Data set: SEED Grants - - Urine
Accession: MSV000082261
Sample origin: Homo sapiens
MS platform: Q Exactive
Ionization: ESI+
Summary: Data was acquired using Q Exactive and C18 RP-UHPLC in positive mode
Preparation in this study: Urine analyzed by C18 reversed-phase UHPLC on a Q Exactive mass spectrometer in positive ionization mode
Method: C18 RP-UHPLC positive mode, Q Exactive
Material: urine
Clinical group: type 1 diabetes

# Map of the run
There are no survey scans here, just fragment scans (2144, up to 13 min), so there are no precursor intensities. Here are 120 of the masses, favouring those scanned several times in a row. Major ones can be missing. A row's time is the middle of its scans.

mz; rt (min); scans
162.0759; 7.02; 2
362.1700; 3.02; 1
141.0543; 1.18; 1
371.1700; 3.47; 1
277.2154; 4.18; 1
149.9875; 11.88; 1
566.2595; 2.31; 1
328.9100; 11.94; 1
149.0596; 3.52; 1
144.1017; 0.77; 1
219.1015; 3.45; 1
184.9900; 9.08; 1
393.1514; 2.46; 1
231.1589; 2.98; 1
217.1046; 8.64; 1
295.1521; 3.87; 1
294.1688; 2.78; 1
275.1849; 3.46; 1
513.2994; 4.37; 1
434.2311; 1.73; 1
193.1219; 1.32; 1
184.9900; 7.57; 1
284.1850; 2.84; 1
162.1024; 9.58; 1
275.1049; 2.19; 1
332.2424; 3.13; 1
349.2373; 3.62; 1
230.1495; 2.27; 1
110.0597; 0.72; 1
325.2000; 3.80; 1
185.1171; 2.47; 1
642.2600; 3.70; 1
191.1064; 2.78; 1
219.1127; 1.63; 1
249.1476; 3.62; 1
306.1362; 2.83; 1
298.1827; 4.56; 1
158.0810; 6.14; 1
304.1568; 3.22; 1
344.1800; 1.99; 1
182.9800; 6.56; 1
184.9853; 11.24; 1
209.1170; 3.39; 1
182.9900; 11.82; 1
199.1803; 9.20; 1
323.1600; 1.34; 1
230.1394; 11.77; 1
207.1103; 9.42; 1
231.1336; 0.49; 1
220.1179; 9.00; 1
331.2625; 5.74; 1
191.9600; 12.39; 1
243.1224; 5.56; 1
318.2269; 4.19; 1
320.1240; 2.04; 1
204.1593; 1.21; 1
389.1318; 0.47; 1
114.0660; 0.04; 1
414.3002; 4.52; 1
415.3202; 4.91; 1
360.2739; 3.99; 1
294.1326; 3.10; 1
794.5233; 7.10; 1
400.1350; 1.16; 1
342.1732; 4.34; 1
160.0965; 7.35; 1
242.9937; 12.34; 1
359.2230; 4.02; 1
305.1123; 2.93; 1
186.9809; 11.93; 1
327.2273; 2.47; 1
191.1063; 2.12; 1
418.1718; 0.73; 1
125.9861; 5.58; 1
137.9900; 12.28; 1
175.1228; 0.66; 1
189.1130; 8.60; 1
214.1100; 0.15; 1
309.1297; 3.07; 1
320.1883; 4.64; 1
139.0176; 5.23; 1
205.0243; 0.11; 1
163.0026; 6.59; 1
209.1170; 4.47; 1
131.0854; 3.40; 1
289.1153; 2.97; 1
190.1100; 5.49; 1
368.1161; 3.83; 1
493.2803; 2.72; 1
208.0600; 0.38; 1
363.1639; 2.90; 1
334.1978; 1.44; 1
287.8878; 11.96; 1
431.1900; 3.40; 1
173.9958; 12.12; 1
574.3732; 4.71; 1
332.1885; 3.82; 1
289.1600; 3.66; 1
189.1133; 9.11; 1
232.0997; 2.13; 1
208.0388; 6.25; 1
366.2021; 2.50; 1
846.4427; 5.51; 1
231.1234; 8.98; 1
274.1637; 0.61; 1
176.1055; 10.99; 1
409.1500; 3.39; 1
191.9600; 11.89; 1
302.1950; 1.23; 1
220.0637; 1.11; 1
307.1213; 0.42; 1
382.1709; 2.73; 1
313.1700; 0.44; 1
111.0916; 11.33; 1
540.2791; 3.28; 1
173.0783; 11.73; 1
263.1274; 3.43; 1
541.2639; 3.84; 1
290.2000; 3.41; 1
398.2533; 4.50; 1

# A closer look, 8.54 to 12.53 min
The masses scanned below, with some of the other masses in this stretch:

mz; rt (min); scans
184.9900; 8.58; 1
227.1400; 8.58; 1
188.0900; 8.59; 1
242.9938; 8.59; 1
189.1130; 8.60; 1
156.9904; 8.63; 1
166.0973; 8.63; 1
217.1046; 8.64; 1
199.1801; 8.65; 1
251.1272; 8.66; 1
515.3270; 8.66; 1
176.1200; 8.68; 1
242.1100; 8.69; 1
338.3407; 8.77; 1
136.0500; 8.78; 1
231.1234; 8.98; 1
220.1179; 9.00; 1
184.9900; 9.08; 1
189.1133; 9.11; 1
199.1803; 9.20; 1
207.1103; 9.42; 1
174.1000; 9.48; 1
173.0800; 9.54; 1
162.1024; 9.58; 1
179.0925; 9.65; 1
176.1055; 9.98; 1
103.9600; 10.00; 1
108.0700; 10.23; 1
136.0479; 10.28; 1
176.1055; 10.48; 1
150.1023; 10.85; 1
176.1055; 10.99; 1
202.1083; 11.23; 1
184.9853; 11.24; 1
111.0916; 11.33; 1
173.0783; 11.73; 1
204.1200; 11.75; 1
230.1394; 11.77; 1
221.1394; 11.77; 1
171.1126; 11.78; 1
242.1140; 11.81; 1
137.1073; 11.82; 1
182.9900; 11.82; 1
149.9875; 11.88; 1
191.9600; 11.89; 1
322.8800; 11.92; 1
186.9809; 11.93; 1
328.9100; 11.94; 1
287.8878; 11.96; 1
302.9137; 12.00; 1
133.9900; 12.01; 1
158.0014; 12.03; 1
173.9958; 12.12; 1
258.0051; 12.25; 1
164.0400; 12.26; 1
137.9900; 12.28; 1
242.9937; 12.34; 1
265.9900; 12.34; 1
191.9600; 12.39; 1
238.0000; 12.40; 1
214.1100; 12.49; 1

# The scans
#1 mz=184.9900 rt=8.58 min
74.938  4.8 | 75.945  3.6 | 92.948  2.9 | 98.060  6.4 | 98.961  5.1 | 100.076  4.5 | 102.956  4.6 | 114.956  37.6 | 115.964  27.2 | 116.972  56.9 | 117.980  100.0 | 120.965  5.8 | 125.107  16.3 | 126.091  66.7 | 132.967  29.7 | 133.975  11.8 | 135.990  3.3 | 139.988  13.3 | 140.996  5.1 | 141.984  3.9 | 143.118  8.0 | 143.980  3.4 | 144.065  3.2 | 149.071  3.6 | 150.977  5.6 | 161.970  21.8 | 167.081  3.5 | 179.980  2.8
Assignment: Reads as inorganic or metal-containing ion.

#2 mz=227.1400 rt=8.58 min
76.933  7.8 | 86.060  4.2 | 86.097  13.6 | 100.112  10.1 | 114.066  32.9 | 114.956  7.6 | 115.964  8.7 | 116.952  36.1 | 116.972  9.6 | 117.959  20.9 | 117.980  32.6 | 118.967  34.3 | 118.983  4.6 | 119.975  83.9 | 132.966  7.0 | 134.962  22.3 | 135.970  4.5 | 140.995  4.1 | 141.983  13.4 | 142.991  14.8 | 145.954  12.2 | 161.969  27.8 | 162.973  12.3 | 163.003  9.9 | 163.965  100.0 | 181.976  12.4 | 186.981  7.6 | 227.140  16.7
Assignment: Small ions: 100.112 C6H14N+, 86.097 C5H12N+.

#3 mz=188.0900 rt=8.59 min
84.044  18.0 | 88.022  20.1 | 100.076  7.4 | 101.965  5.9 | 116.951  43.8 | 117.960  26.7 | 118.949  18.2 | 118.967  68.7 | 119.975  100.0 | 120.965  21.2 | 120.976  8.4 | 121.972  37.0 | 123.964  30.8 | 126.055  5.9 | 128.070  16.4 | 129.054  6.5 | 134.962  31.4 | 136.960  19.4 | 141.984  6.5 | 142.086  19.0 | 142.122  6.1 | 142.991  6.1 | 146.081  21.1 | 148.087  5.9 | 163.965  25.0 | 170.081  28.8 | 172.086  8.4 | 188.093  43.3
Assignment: Small ions: 170.081 C8H12NO3+, 146.081 C6H12NO3+, 142.086 C7H12NO2+, 126.055 C6H8NO2+, 100.076 C5H10NO+, 84.044 C4H6NO+. Possible markers: 84.044 (glutamate or glutamine fragment).

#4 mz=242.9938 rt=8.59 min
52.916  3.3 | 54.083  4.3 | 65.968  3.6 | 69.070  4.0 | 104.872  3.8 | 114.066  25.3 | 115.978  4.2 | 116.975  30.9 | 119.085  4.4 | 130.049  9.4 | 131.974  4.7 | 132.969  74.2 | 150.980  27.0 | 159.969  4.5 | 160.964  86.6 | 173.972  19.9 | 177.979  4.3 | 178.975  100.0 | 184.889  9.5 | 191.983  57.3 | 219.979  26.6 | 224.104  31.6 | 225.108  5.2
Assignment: Reads as inorganic or metal-containing ion.

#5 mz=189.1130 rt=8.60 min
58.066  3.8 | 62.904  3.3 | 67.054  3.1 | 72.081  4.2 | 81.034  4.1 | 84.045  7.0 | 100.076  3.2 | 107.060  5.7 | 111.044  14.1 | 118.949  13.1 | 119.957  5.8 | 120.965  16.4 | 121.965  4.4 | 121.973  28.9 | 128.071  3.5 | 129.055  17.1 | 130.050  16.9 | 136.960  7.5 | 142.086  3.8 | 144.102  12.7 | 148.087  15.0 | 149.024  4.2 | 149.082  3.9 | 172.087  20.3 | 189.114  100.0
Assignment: Reads as inorganic or metal-containing ion. A better scan would help confirm this.

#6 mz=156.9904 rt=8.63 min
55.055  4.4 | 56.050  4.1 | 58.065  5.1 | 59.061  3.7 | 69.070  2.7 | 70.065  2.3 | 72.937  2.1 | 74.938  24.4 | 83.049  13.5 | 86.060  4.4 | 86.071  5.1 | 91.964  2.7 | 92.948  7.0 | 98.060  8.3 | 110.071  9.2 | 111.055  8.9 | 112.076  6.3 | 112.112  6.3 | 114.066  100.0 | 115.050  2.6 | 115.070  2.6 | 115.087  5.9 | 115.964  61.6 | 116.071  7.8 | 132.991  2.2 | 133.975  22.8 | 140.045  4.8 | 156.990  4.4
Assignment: Not annotated.

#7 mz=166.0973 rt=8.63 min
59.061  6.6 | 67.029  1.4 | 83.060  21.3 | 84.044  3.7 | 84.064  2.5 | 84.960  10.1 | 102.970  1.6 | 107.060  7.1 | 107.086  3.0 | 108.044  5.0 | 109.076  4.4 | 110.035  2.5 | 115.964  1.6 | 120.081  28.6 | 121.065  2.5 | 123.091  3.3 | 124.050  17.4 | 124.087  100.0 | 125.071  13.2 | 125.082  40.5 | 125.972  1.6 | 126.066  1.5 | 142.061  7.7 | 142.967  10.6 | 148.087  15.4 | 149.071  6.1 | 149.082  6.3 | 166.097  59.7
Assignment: C8H12N3O+; most likely C8H11N3O as [M+H]+. No structure assigned.
Assigned peaks:
- 166.097 C8H12N3O+ (precursor)
- 149.071 C8H9N2O+ (NH3 lost)
- 148.087 C8H10N3+ (H2O lost)
- 125.071 C6H9N2O+ (C2H3N lost)
- 124.087 C6H10N3+ (C2H2O lost)
- 124.050 C5H6N3O+ (C3H6 lost)
- 109.076 C6H9N2+ (C2H3NO lost)
- 108.044 C6H6NO+ (C2H6N2 lost)
- 107.060 C6H7N2+ (C2H5NO lost)
- 83.060 C4H7N2+ (C4H5NO lost)
- 59.061 C2H7N2+ (C6H5NO lost)
Chance of each structure for C8H11N3O [M+H]+:
- N-(2,5-dimethylpyrimidin-4-yl)acetamide, CC(=O)Nc1nc(C)ncc1C (in silico), p=9%
- CC(=O)Nc1cnc(C)nc1C (in silico), p=4%
- CC(=O)Nc1nc(C)cnc1C (in silico), p=4%
- other, p=83%

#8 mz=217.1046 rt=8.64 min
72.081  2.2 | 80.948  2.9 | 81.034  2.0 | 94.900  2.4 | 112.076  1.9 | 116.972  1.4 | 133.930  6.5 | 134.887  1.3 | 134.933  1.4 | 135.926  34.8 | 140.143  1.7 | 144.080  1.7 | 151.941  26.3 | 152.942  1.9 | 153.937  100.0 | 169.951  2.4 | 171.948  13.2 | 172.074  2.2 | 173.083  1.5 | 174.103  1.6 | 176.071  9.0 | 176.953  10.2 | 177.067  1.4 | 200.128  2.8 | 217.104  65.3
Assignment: Reads as inorganic or metal-containing ion.

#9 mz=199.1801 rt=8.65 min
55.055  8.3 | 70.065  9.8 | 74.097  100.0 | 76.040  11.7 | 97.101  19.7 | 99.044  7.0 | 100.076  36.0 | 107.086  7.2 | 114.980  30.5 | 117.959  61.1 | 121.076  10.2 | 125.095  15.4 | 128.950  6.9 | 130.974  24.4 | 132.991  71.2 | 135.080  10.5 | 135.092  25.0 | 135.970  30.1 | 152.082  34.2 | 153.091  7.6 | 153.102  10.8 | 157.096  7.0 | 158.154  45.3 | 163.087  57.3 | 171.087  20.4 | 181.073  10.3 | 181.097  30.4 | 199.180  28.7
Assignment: Composition C11H23N2O+; not identified further. A better scan would help confirm this. Some main peaks are unassigned, so the spectrum may be mixed.

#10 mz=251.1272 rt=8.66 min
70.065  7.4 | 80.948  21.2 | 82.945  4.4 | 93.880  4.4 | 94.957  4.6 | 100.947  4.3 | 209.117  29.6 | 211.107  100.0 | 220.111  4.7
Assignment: Neutral losses: C2H2O to 209.117. Small ions: 70.065 C4H8N+.

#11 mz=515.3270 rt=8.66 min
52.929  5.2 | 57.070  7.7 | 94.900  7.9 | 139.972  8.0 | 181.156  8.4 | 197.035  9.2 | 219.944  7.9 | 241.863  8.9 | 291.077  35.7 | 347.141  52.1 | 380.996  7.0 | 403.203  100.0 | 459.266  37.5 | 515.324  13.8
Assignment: C31H48O4P+; most likely C31H47O4P as [M+H]+. No structure assigned.
Assigned peaks:
- 515.324 C31H48O4P+ (precursor)
- 459.266 C27H40O4P+ (C4H8 lost)
- 403.203 C23H32O4P+ (C8H16 lost)
- 347.141 C19H24O4P+ (C12H24 lost)
- 291.077 C15H16O4P+
- 197.035 C9H10O3P+
- 57.070 C4H9+

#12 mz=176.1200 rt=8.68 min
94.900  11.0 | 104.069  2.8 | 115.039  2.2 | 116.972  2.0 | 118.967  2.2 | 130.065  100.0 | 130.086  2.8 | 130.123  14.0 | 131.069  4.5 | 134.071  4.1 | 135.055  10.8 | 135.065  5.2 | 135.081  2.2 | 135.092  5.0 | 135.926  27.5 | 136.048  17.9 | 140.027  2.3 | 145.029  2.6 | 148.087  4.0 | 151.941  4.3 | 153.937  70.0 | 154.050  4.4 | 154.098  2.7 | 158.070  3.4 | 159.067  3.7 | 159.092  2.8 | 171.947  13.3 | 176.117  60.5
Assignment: Small ions: 135.092 C8H11N2+, 130.065 C9H8N+. Possible markers: 130.065 (indole methylene).

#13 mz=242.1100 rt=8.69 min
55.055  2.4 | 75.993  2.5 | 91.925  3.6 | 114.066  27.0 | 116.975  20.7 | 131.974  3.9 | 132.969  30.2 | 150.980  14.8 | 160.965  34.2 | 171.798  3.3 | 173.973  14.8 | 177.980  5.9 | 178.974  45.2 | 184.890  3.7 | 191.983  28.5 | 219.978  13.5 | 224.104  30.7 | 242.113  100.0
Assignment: Small ions: 114.066 C4H8N3O+, 55.055 C4H7+.

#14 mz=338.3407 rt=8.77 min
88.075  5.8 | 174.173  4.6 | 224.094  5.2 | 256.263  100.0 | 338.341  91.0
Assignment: Composition C22H44NO+; not identified further.
Assigned peaks:
- 338.341 C22H44NO+ (precursor)
- 256.263 C16H34NO+ (C6H10 lost)
- 88.075 C4H10NO+
Chance of each structure for C22H43NO [M+H]+:
- N-cyclohexylhexadecanamide, CCCCCCCCCCCCCCCC(=O)NC1CCCCC1, p=37%
- other, p=63%

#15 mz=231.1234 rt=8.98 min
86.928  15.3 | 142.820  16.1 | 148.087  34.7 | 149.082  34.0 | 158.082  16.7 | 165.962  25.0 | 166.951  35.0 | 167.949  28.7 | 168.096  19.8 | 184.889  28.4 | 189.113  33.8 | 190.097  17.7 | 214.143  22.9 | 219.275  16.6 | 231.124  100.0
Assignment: Composition C12H15N4O+; not identified further. A better scan would help confirm this.

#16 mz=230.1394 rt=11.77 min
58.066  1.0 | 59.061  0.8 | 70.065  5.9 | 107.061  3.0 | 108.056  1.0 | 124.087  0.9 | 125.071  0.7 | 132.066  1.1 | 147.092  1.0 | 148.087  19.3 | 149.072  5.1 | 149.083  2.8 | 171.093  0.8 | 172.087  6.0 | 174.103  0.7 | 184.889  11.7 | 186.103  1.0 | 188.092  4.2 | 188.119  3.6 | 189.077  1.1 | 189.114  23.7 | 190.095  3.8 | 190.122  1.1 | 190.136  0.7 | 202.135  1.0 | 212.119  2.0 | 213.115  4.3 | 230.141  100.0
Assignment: Composition C12H16N5+; not identified further.
Assigned peaks:
- 230.141 C12H16N5+ (precursor)
- 189.114 C10H13N4+ (C2H3N lost)
- 188.119 C11H14N3+ (CH2N2 lost)
- 188.092 C9H10N5+ (C3H6 lost)
- 186.103 C11H12N3+ (CH4N2 lost)
- 172.087 C10H10N3+ (C2H6N2 lost)
- 149.083 C7H9N4+ (C5H7N lost)
- 148.087 C8H10N3+ (C4H6N2 lost)
- 147.092 C9H11N2+ (C3H5N3 lost)
- 108.056 C5H6N3+ (C7H10N2 lost)
- 107.061 C6H7N2+ (C6H9N3 lost)
- 70.065 C4H8N+ (C8H8N4 lost)
- 58.066 C3H8N+ (C9H8N4 lost)

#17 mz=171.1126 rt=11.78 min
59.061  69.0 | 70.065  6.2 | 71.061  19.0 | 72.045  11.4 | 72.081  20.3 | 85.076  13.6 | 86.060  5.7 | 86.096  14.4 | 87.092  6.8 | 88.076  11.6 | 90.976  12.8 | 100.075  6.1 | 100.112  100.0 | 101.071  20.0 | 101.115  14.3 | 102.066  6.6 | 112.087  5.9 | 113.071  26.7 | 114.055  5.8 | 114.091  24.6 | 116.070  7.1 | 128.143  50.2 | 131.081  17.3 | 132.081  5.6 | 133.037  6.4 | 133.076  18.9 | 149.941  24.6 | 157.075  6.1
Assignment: Composition C8H15N2O2+; not identified further.
Assigned peaks:
- 131.081 C5H11N2O2+ (C3H4 lost)
- 116.070 C5H10NO2+ (C3H5N lost)
- 114.091 C6H12NO+ (C2H3NO lost)
- 114.055 C5H8NO2+ (C3H7N lost)
- 113.071 C5H9N2O+ (C3H6O lost)
- 101.071 C4H9N2O+ (C4H6O lost)
- 100.112 C6H14N+ (C2HNO2 lost)
- 100.075 C5H10NO+ (C3H5NO lost)
- 88.076 C4H10NO+ (C4H5NO lost)
- 87.092 C4H11N2+ (C4H4O2 lost)
- 86.096 C5H12N+ (C3H3NO2 lost)
- 86.060 C4H8NO+ (C4H7NO lost)
- 85.076 C4H9N2+ (C4H6O2 lost)
- 72.081 C4H10N+ (C4H5NO2 lost)
- 72.045 C3H6NO+ (C5H9NO lost)
- 71.061 C3H7N2+ (C5H8O2 lost)
- 70.065 C4H8N+ (C4H7NO2 lost)
- 59.061 C2H7N2+ (C6H8O2 lost)

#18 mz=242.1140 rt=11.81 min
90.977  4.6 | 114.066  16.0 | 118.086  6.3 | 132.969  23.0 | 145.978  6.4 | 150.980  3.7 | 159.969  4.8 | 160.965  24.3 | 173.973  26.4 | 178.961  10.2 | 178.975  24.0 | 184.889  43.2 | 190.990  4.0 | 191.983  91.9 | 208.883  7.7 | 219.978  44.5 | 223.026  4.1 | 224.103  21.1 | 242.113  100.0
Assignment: Ion formula probably C10H16N3O4+. A better scan would help confirm this. Some main peaks are unassigned, so the spectrum may be mixed.

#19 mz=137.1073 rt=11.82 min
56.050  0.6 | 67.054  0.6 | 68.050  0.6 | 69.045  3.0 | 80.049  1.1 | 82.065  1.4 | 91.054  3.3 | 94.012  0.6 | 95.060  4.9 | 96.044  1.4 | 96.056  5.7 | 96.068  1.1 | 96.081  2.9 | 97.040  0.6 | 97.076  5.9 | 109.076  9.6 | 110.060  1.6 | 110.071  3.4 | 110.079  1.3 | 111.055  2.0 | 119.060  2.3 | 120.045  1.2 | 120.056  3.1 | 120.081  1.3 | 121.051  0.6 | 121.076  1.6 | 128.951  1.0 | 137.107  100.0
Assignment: Composition C8H13N2+; not identified further.
Assigned peaks:
- 137.107 C8H13N2+ (precursor)
- 121.076 C7H9N2+ (CH4 lost)
- 120.081 C8H10N+ (NH3 lost)
- 109.076 C6H9N2+ (C2H4 lost)
- 97.076 C5H9N2+ (C3H4 lost)
- 96.081 C6H10N+ (C2H3N lost)
- 95.060 C5H7N2+ (C3H6 lost)
- 91.054 C7H7+ (CH6N2 lost)
- 82.065 C5H8N+ (C3H5N lost)
- 80.049 C5H6N+ (C3H7N lost)
- 69.045 C3H5N2+ (C5H8 lost)
- 68.050 C4H6N+ (C4H7N lost)
- 67.054 C5H7+ (C3H6N2 lost)
- 56.050 C3H6N+ (C5H7N lost)

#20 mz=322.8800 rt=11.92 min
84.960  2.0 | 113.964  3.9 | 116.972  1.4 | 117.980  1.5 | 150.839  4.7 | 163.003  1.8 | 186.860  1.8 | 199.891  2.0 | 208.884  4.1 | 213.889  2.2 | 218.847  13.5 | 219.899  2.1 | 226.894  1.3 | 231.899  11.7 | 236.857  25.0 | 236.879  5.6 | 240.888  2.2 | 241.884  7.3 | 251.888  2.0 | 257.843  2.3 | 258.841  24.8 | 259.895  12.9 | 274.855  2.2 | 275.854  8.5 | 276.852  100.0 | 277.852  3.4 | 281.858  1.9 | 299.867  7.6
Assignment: Reads as inorganic or metal-containing ion.

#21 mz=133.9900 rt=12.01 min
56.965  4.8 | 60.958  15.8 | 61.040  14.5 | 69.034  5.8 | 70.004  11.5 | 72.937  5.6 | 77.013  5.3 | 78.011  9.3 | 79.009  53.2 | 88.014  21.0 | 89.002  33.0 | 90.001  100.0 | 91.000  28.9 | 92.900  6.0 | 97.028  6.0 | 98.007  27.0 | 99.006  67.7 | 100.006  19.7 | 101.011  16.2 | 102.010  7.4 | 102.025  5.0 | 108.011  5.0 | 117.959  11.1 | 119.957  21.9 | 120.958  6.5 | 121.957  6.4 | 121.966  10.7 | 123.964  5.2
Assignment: Neutral losses: CO2 to 90.001.

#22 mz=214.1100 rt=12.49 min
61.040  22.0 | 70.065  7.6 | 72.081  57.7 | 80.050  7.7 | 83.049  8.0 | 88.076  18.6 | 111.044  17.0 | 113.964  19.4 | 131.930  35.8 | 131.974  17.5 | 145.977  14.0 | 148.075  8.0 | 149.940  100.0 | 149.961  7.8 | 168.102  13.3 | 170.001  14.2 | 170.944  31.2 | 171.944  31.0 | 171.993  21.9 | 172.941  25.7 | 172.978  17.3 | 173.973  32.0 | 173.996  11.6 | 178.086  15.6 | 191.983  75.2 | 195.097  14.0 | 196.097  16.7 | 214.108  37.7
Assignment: Small ions: 80.050 C5H6N+, 72.081 C4H10N+, 70.065 C4H8N+.

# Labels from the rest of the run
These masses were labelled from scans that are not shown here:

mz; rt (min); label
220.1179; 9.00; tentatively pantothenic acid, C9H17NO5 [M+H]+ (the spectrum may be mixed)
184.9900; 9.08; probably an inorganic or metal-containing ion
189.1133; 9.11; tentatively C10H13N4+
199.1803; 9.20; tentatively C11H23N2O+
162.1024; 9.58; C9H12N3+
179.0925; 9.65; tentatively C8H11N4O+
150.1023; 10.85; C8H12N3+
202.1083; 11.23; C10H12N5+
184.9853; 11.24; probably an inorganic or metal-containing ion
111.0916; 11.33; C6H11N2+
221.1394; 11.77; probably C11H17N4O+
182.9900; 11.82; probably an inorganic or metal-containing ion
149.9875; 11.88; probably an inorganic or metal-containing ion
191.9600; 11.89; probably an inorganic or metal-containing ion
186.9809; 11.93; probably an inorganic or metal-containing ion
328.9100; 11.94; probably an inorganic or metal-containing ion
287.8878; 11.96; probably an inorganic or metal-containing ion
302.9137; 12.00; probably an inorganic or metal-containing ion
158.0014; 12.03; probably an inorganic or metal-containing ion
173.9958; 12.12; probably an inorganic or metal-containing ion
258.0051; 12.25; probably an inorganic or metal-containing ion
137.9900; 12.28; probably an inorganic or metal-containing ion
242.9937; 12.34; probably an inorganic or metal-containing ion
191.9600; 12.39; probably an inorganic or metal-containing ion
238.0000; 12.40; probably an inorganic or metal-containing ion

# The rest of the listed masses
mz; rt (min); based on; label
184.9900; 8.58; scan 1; probably an inorganic or metal-containing ion
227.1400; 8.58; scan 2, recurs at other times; unlabelled (perhaps background, or a peak's tail)
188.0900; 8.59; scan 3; unlabelled
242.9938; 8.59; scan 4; probably an inorganic or metal-containing ion
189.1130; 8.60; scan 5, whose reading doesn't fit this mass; unlabelled
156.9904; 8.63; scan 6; unlabelled
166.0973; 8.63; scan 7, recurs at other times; probably C8H11N3O [M+H]+ (perhaps background, or a peak's tail)
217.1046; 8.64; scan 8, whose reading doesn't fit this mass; unlabelled
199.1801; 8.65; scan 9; probably C11H23N2O+ (the spectrum may be mixed)
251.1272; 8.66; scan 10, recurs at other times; unlabelled (perhaps background, or a peak's tail)
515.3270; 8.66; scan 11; probably C31H47O4P [M+H]+
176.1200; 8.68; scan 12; unlabelled
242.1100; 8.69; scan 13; unlabelled
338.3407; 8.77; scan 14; C22H44NO+
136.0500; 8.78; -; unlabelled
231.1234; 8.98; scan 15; probably C12H15N4O+
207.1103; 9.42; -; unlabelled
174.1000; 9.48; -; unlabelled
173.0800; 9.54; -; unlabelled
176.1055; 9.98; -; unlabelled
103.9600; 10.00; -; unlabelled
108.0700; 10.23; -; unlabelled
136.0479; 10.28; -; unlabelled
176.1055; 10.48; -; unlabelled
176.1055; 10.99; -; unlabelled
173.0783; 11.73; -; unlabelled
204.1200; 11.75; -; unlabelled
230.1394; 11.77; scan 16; C12H16N5+
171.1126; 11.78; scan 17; C8H15N2O2+
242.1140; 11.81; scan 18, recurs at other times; tentatively C10H16N3O4+ (the spectrum may be mixed) (perhaps background, or a peak's tail)
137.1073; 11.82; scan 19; C8H13N2+
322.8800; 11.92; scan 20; probably an inorganic or metal-containing ion
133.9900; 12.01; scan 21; unlabelled
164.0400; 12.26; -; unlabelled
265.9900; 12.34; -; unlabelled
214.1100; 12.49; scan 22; unlabelled